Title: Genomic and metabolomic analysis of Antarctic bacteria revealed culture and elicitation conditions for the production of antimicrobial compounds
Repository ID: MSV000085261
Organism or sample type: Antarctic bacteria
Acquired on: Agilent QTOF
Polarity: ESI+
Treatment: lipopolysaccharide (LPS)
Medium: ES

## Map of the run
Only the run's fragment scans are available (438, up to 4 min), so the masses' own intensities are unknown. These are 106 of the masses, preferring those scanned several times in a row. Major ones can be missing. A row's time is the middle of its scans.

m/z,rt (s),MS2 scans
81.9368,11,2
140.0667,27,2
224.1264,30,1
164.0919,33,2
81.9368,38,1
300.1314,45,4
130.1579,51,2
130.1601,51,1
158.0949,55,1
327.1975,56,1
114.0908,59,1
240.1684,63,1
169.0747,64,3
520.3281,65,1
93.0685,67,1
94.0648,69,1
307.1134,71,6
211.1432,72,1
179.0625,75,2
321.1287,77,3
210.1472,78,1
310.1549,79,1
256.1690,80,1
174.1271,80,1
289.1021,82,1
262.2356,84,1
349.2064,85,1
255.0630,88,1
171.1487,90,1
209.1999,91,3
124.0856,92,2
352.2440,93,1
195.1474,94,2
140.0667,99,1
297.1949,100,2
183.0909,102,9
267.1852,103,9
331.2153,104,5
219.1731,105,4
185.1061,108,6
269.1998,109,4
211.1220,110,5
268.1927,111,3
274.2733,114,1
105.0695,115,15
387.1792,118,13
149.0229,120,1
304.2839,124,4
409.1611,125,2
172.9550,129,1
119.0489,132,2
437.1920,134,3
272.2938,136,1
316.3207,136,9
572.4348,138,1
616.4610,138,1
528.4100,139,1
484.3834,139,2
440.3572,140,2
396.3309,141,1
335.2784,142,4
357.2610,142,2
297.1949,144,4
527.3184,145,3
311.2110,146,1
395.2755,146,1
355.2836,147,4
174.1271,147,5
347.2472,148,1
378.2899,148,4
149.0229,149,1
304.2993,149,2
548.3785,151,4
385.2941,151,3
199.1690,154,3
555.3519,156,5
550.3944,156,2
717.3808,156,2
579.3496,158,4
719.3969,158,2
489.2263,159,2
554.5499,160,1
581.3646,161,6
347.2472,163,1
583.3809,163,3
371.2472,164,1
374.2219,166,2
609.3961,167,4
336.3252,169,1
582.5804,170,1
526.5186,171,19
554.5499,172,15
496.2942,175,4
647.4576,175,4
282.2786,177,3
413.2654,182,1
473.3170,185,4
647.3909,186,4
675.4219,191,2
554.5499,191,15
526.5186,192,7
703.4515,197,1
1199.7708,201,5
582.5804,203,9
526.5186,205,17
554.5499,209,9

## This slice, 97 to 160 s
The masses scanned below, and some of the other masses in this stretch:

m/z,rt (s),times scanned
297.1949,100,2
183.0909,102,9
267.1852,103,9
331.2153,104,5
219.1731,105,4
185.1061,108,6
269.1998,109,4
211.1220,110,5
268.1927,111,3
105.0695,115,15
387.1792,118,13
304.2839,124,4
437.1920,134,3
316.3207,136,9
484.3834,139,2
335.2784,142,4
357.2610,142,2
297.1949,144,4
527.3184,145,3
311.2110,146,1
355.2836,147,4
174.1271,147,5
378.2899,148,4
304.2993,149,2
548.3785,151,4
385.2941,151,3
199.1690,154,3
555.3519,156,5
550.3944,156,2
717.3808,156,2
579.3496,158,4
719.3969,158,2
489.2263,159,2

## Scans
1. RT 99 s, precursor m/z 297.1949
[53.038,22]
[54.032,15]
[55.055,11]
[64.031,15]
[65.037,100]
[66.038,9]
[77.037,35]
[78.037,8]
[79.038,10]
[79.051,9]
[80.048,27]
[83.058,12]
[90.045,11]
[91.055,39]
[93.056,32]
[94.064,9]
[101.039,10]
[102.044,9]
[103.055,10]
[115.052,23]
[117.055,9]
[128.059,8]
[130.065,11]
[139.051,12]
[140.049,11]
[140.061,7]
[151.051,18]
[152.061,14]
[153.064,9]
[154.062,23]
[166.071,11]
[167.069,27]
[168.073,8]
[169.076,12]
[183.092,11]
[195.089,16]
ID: Ion C19H25N2O+, likely [M+H]+ of C19H24N2O; structure open. A better scan would help confirm this. Confidence 0.72.
Peaks:
- 53.038 C4H5+
- 54.032 C3H4N+
- 55.055 C4H7+
- 65.037 C5H5+
- 77.037 C6H5+
- 80.048 C5H6N+
- 91.055 C7H7+
- 94.064 C6H8N+
- 101.039 C8H5+ loss of C11H20N2O
- 103.055 C8H7+ loss of C11H18N2O
- 115.052 C9H7+ loss of C10H18N2O
- 130.065 C9H8N+ loss of C10H17NO
- 140.049 C10H6N+ loss of C9H19NO
- 169.076 C11H9N2+ loss of C8H16O
- 183.092 C12H11N2+ loss of C7H14O
- 195.089 C13H11N2+ loss of C6H14O

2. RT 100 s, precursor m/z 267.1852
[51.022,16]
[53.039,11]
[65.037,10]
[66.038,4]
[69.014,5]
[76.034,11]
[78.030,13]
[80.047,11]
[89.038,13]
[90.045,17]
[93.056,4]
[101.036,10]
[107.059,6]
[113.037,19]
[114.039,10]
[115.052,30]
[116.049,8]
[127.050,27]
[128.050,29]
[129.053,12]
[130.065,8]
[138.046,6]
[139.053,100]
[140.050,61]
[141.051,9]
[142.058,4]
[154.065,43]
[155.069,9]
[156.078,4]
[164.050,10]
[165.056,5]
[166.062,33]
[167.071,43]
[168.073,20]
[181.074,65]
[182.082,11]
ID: Likely calcium adduct ion: CaC14H29NO+. Confidence 0.55.

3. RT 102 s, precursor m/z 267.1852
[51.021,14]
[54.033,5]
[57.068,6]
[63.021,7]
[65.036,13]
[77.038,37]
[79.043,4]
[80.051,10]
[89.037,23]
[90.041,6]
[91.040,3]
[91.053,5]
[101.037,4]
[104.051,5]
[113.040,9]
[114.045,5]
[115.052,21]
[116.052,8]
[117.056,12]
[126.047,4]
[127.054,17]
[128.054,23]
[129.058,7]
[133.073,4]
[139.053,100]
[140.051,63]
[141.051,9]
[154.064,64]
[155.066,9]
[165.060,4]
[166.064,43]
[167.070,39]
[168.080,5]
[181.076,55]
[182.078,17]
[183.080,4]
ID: Likely calcium adduct ion: CaC14H29NO+. Confidence 0.55.

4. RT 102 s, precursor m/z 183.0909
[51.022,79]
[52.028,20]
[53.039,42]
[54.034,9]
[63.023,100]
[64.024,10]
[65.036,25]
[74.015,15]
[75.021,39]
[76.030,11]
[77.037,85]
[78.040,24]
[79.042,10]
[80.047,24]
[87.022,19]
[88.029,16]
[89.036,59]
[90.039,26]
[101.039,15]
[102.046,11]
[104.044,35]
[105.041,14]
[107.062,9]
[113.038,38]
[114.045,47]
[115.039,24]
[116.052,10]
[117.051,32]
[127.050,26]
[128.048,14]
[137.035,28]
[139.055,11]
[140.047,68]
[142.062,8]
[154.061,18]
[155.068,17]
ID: Ion C12H11N2+, likely [M+H]+ of C12H10N2; structure open. A better scan would help confirm this. Confidence 0.92.
Peaks:
- 51.022 C4H3+ loss of C8H8N2
- 53.039 C4H5+ loss of C8H6N2
- 54.034 C3H4N+ loss of C9H7N
- 63.023 C5H3+ loss of C7H8N2
- 77.037 C6H5+ loss of C6H6N2
- 101.039 C8H5+ loss of C4H6N2
- 113.038 C9H5+ loss of C3H6N2
- 128.048 C9H6N+ loss of C3H5N
- 139.055 C11H7+ loss of CH4N2

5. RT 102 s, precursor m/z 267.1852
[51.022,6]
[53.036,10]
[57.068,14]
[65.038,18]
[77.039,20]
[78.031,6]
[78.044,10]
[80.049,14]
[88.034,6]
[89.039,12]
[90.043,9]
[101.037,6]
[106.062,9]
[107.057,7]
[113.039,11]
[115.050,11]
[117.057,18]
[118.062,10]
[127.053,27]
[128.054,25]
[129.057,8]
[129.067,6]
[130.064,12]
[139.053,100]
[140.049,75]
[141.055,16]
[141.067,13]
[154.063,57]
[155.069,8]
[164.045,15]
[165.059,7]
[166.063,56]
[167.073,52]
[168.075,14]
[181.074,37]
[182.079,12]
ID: Likely calcium adduct ion: CaC14H29NO+. Confidence 0.55.

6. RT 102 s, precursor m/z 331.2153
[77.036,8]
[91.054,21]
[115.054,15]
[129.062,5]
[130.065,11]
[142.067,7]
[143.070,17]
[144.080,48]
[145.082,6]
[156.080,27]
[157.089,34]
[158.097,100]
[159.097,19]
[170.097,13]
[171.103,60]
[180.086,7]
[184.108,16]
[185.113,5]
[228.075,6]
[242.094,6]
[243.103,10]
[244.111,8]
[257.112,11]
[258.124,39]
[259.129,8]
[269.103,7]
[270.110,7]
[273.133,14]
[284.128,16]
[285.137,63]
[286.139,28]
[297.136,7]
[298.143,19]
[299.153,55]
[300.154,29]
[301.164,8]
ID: [M]+ of C23H27N2; best candidate, uncertain: CN1C(=CC2=[N+](C)c3ccccc3C2(C)C)C(C)(C)c2ccccc21. Confidence 0.60.
Possible structures for C23H27N2 [M]+ (probability):
- CN1C(=CC2=[N+](C)c3ccccc3C2(C)C)C(C)(C)c2ccccc21: 0.60
- something else: 0.40
Peaks:
- 91.054 C7H7+
- 115.054 C9H7+
- 130.065 C9H8N+
- 144.080 C10H10N+ loss of C13H17N
- 156.080 C11H10N+ loss of C12H17N
- 158.097 C11H12N+ loss of C12H15N
- 170.097 C12H12N+ loss of C11H15N
- 244.111 C18H14N+ loss of C5H13N

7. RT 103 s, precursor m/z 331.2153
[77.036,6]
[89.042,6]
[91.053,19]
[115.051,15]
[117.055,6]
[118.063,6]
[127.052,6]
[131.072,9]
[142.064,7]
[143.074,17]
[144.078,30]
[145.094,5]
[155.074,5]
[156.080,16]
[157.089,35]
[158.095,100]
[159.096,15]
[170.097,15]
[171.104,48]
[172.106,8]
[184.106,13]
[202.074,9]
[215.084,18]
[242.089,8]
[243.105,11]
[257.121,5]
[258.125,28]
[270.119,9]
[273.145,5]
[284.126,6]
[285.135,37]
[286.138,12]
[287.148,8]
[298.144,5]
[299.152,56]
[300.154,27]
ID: [M]+ of C23H27N2; best candidate, uncertain: CN1C(=CC2=[N+](C)c3ccccc3C2(C)C)C(C)(C)c2ccccc21. Confidence 0.59.
Possible structures for C23H27N2 [M]+ (probability):
- CN1C(=CC2=[N+](C)c3ccccc3C2(C)C)C(C)(C)c2ccccc21: 0.59
- something else: 0.41
Peaks:
- 91.053 C7H7+
- 127.052 C10H7+
- 142.064 C10H8N+ loss of C13H19N
- 156.080 C11H10N+ loss of C12H17N
- 158.095 C11H12N+ loss of C12H15N
- 170.097 C12H12N+ loss of C11H15N
- 215.084 C17H11+ loss of C6H16N2
- 258.125 C19H16N+ loss of C4H11N

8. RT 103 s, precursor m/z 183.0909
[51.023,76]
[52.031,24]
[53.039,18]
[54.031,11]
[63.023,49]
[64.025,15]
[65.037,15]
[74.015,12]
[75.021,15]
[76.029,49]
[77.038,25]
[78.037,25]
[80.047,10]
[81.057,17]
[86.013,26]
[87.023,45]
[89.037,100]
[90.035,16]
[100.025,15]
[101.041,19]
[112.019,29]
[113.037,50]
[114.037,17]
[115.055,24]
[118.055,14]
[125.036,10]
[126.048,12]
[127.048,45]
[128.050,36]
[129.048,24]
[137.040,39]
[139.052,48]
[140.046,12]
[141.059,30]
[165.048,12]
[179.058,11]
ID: Ion C12H11N2+, likely [M+H]+ of C12H10N2; structure open. A better scan would help confirm this. Confidence 0.92.
Possible structures for C12H10N2 [M+H]+ (probability):
- 5,10-dihydrophenazine, c1ccc2c(c1)Nc1ccccc1N2: 0.07
- 9H-carbazol-3-amine, Nc1ccc2[nH]c3ccccc3c2c1: 0.05
- something else: 0.88
Peaks:
- 51.023 C4H3+ loss of C8H8N2
- 53.039 C4H5+ loss of C8H6N2
- 63.023 C5H3+ loss of C7H8N2
- 77.038 C6H5+ loss of C6H6N2
- 89.037 C7H5+ loss of C5H6N2
- 113.037 C9H5+ loss of C3H6N2
- 115.055 C9H7+ loss of C3H4N2
- 128.050 C9H6N+ loss of C3H5N
- 139.052 C11H7+ loss of CH4N2

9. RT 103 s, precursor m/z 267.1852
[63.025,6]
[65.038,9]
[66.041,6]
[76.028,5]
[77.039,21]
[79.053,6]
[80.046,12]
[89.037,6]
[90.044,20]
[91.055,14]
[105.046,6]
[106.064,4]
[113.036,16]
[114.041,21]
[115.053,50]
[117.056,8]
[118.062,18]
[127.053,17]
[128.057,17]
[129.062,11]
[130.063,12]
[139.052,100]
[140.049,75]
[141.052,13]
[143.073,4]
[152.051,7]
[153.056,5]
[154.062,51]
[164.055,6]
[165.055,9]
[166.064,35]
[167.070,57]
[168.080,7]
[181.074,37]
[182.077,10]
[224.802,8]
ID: Likely calcium adduct ion: CaC14H29NO+. Confidence 0.55.

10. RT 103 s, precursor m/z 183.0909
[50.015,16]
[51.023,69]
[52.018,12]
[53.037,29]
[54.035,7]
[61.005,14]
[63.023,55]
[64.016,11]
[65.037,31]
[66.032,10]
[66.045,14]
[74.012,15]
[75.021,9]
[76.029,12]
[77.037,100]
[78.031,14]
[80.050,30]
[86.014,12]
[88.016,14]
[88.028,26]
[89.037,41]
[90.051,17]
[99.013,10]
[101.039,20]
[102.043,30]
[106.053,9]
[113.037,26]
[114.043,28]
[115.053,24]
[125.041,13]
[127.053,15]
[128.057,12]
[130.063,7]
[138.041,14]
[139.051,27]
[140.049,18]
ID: Ion C12H11N2+, likely [M+H]+ of C12H10N2; structure open. Confidence 0.95.
Possible structures for C12H10N2 [M+H]+ (probability):
- 5,10-dihydrophenazine, c1ccc2c(c1)Nc1ccccc1N2: 0.07
- 9H-carbazol-3-amine, Nc1ccc2[nH]c3ccccc3c2c1: 0.05
- something else: 0.88
Peaks:
- 51.023 C4H3+ loss of C8H8N2
- 52.018 C3H2N+ loss of C9H9N
- 53.037 C4H5+ loss of C8H6N2
- 63.023 C5H3+ loss of C7H8N2
- 64.016 C4H2N+ loss of C8H9N
- 65.037 C5H5+ loss of C7H6N2
- 66.032 C4H4N+ loss of C8H7N
- 80.050 C5H6N+ loss of C7H5N
- 89.037 C7H5+ loss of C5H6N2
- 101.039 C8H5+ loss of C4H6N2
- 113.037 C9H5+ loss of C3H6N2
- 115.053 C9H7+ loss of C3H4N2
- 127.053 C10H7+ loss of C2H4N2
- 140.049 C10H6N+ loss of C2H5N

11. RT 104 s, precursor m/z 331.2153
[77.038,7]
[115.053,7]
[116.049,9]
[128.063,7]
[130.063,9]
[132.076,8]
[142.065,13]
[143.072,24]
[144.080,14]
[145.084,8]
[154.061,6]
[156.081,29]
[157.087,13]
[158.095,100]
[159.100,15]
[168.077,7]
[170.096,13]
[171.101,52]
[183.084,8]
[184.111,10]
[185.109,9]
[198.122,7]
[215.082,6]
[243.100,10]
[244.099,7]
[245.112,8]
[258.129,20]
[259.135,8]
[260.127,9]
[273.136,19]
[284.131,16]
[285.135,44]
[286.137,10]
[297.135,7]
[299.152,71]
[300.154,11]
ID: [M]+ of C23H27N2; best candidate, uncertain: CN1C(=CC2=[N+](C)c3ccccc3C2(C)C)C(C)(C)c2ccccc21. Confidence 0.59.
Possible structures for C23H27N2 [M]+ (probability):
- CN1C(=CC2=[N+](C)c3ccccc3C2(C)C)C(C)(C)c2ccccc21: 0.59
- something else: 0.41
Peaks:
- 77.038 C6H5+
- 115.053 C9H7+
- 116.049 C8H6N+
- 130.063 C9H8N+
- 142.065 C10H8N+ loss of C13H19N
- 144.080 C10H10N+ loss of C13H17N
- 156.081 C11H10N+ loss of C12H17N
- 158.095 C11H12N+ loss of C12H15N
- 170.096 C12H12N+ loss of C11H15N
- 184.111 C13H14N+ loss of C10H13N
- 258.129 C19H16N+ loss of C4H11N
- 273.136 C19H17N2+ loss of C4H10

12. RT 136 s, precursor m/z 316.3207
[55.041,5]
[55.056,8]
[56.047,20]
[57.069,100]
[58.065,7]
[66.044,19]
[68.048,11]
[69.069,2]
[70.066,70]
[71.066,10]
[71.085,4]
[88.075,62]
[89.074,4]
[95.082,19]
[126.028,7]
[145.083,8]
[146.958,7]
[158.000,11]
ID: The ion is C19H42NO2+. Confidence 1.00.
Peaks:
- 55.056 C4H7+
- 57.069 C4H9+

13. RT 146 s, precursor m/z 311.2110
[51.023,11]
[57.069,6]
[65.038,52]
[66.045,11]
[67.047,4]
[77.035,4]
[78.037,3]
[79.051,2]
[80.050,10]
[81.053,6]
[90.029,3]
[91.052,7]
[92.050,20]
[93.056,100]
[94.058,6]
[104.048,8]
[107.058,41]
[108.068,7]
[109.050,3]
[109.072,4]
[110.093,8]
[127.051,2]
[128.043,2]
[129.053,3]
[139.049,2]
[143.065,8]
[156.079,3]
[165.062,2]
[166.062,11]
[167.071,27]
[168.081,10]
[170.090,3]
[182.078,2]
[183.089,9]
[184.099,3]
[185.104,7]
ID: The ion is C20H27N2O+. Confidence 0.98.
Peaks:
- 51.023 C4H3+
- 57.069 C4H9+
- 65.038 C5H5+
- 80.050 C5H6N+
- 92.050 C6H6N+
- 104.048 C7H6N+
- 168.081 C12H10N+ loss of C8H17NO
- 183.089 C12H11N2+ loss of C8H16O

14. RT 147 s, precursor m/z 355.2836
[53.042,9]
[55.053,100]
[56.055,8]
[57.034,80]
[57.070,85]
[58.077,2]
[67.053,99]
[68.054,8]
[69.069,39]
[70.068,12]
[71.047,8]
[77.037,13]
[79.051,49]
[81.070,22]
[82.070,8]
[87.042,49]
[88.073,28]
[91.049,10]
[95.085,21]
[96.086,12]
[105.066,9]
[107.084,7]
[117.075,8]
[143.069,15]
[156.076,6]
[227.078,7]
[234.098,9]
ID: The ion is C21H39O4+. Confidence 1.00.
Peaks:
- 55.053 C4H7+
- 57.034 C3H5O+
- 57.070 C4H9+
- 67.053 C5H7+
- 69.069 C5H9+
- 77.037 C6H5+
- 81.070 C6H9+
- 87.042 C4H7O2+
- 95.085 C7H11+
- 107.084 C8H11+
- 143.069 C7H11O3+

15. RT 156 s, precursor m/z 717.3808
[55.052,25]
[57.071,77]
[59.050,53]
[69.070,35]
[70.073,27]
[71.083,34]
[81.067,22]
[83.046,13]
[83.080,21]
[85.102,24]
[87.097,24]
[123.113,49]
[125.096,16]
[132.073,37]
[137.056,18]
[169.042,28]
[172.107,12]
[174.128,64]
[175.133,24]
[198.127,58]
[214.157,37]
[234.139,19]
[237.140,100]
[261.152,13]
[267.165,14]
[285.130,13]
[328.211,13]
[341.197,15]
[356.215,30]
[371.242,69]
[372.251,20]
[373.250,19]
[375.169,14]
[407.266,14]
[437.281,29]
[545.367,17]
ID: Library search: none. No confident formula. Fragments with one fitting formula: 85.102 C6H13+, 69.070 C5H9+, 59.050 C3H7O+, 57.071 C4H9+.

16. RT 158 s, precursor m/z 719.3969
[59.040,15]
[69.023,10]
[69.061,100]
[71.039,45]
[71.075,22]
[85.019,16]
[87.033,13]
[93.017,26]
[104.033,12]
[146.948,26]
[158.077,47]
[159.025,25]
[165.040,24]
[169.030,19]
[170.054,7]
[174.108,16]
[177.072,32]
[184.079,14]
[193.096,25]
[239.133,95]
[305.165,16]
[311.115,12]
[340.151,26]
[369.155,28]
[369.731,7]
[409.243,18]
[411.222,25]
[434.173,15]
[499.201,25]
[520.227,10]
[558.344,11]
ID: Ion formula probably C35H60KN4O9+. This ion alone may not settle the call. Confidence 0.64.
Peaks:
- 93.017 C2H5O4+
- 104.033 C3H6NO3+
- 170.054 C6H8N3O3+
- 193.096 C10H13N2O2+
- 239.133 C7H19N4O5+
- 434.173 C17H33KNO9+
- 499.201 C21H36KN2O9+
- 520.227 C25H39KNO8+ loss of C10H21N3O

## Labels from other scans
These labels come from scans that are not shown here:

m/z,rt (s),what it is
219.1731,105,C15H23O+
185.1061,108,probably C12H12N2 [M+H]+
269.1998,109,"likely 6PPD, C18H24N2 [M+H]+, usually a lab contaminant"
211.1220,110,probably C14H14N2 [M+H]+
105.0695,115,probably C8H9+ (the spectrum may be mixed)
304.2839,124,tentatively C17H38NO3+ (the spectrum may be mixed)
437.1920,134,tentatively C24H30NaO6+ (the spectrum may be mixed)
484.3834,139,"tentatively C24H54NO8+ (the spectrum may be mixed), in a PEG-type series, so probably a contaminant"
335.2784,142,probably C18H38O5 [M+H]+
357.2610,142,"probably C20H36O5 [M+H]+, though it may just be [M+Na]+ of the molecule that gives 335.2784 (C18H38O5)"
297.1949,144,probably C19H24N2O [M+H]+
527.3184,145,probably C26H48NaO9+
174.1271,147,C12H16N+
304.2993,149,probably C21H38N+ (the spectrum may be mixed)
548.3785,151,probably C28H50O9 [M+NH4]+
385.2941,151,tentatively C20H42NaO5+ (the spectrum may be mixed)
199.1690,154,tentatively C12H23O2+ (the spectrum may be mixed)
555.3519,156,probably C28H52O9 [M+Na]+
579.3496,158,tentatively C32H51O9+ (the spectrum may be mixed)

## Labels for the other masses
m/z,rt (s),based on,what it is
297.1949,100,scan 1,probably C19H24N2O [M+H]+
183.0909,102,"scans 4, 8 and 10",probably C12H10N2 [M+H]+
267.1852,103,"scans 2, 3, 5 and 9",probably a calcium adduct ion
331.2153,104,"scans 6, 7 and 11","tentatively CN1C(=CC2=[N+](C)c3ccccc3C2(C)C)C(C)(C)c2ccccc21, C23H27N2 [M]+, usually a lab contaminant"
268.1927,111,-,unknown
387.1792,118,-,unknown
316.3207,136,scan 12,C19H42NO2+
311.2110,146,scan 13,C20H27N2O+
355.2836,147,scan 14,C21H39O4+
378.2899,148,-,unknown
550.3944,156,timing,probably [M+NH4]+ of the molecule that gives 555.3519 (C28H52O9)
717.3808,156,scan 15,unknown
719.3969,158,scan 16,tentatively C35H60KN4O9+
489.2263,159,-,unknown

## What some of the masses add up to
- At 156 s, 2 masses probably come from one molecule, C28H52O9: 555.3519 [M+Na]+ and 550.3944 [M+NH4]+.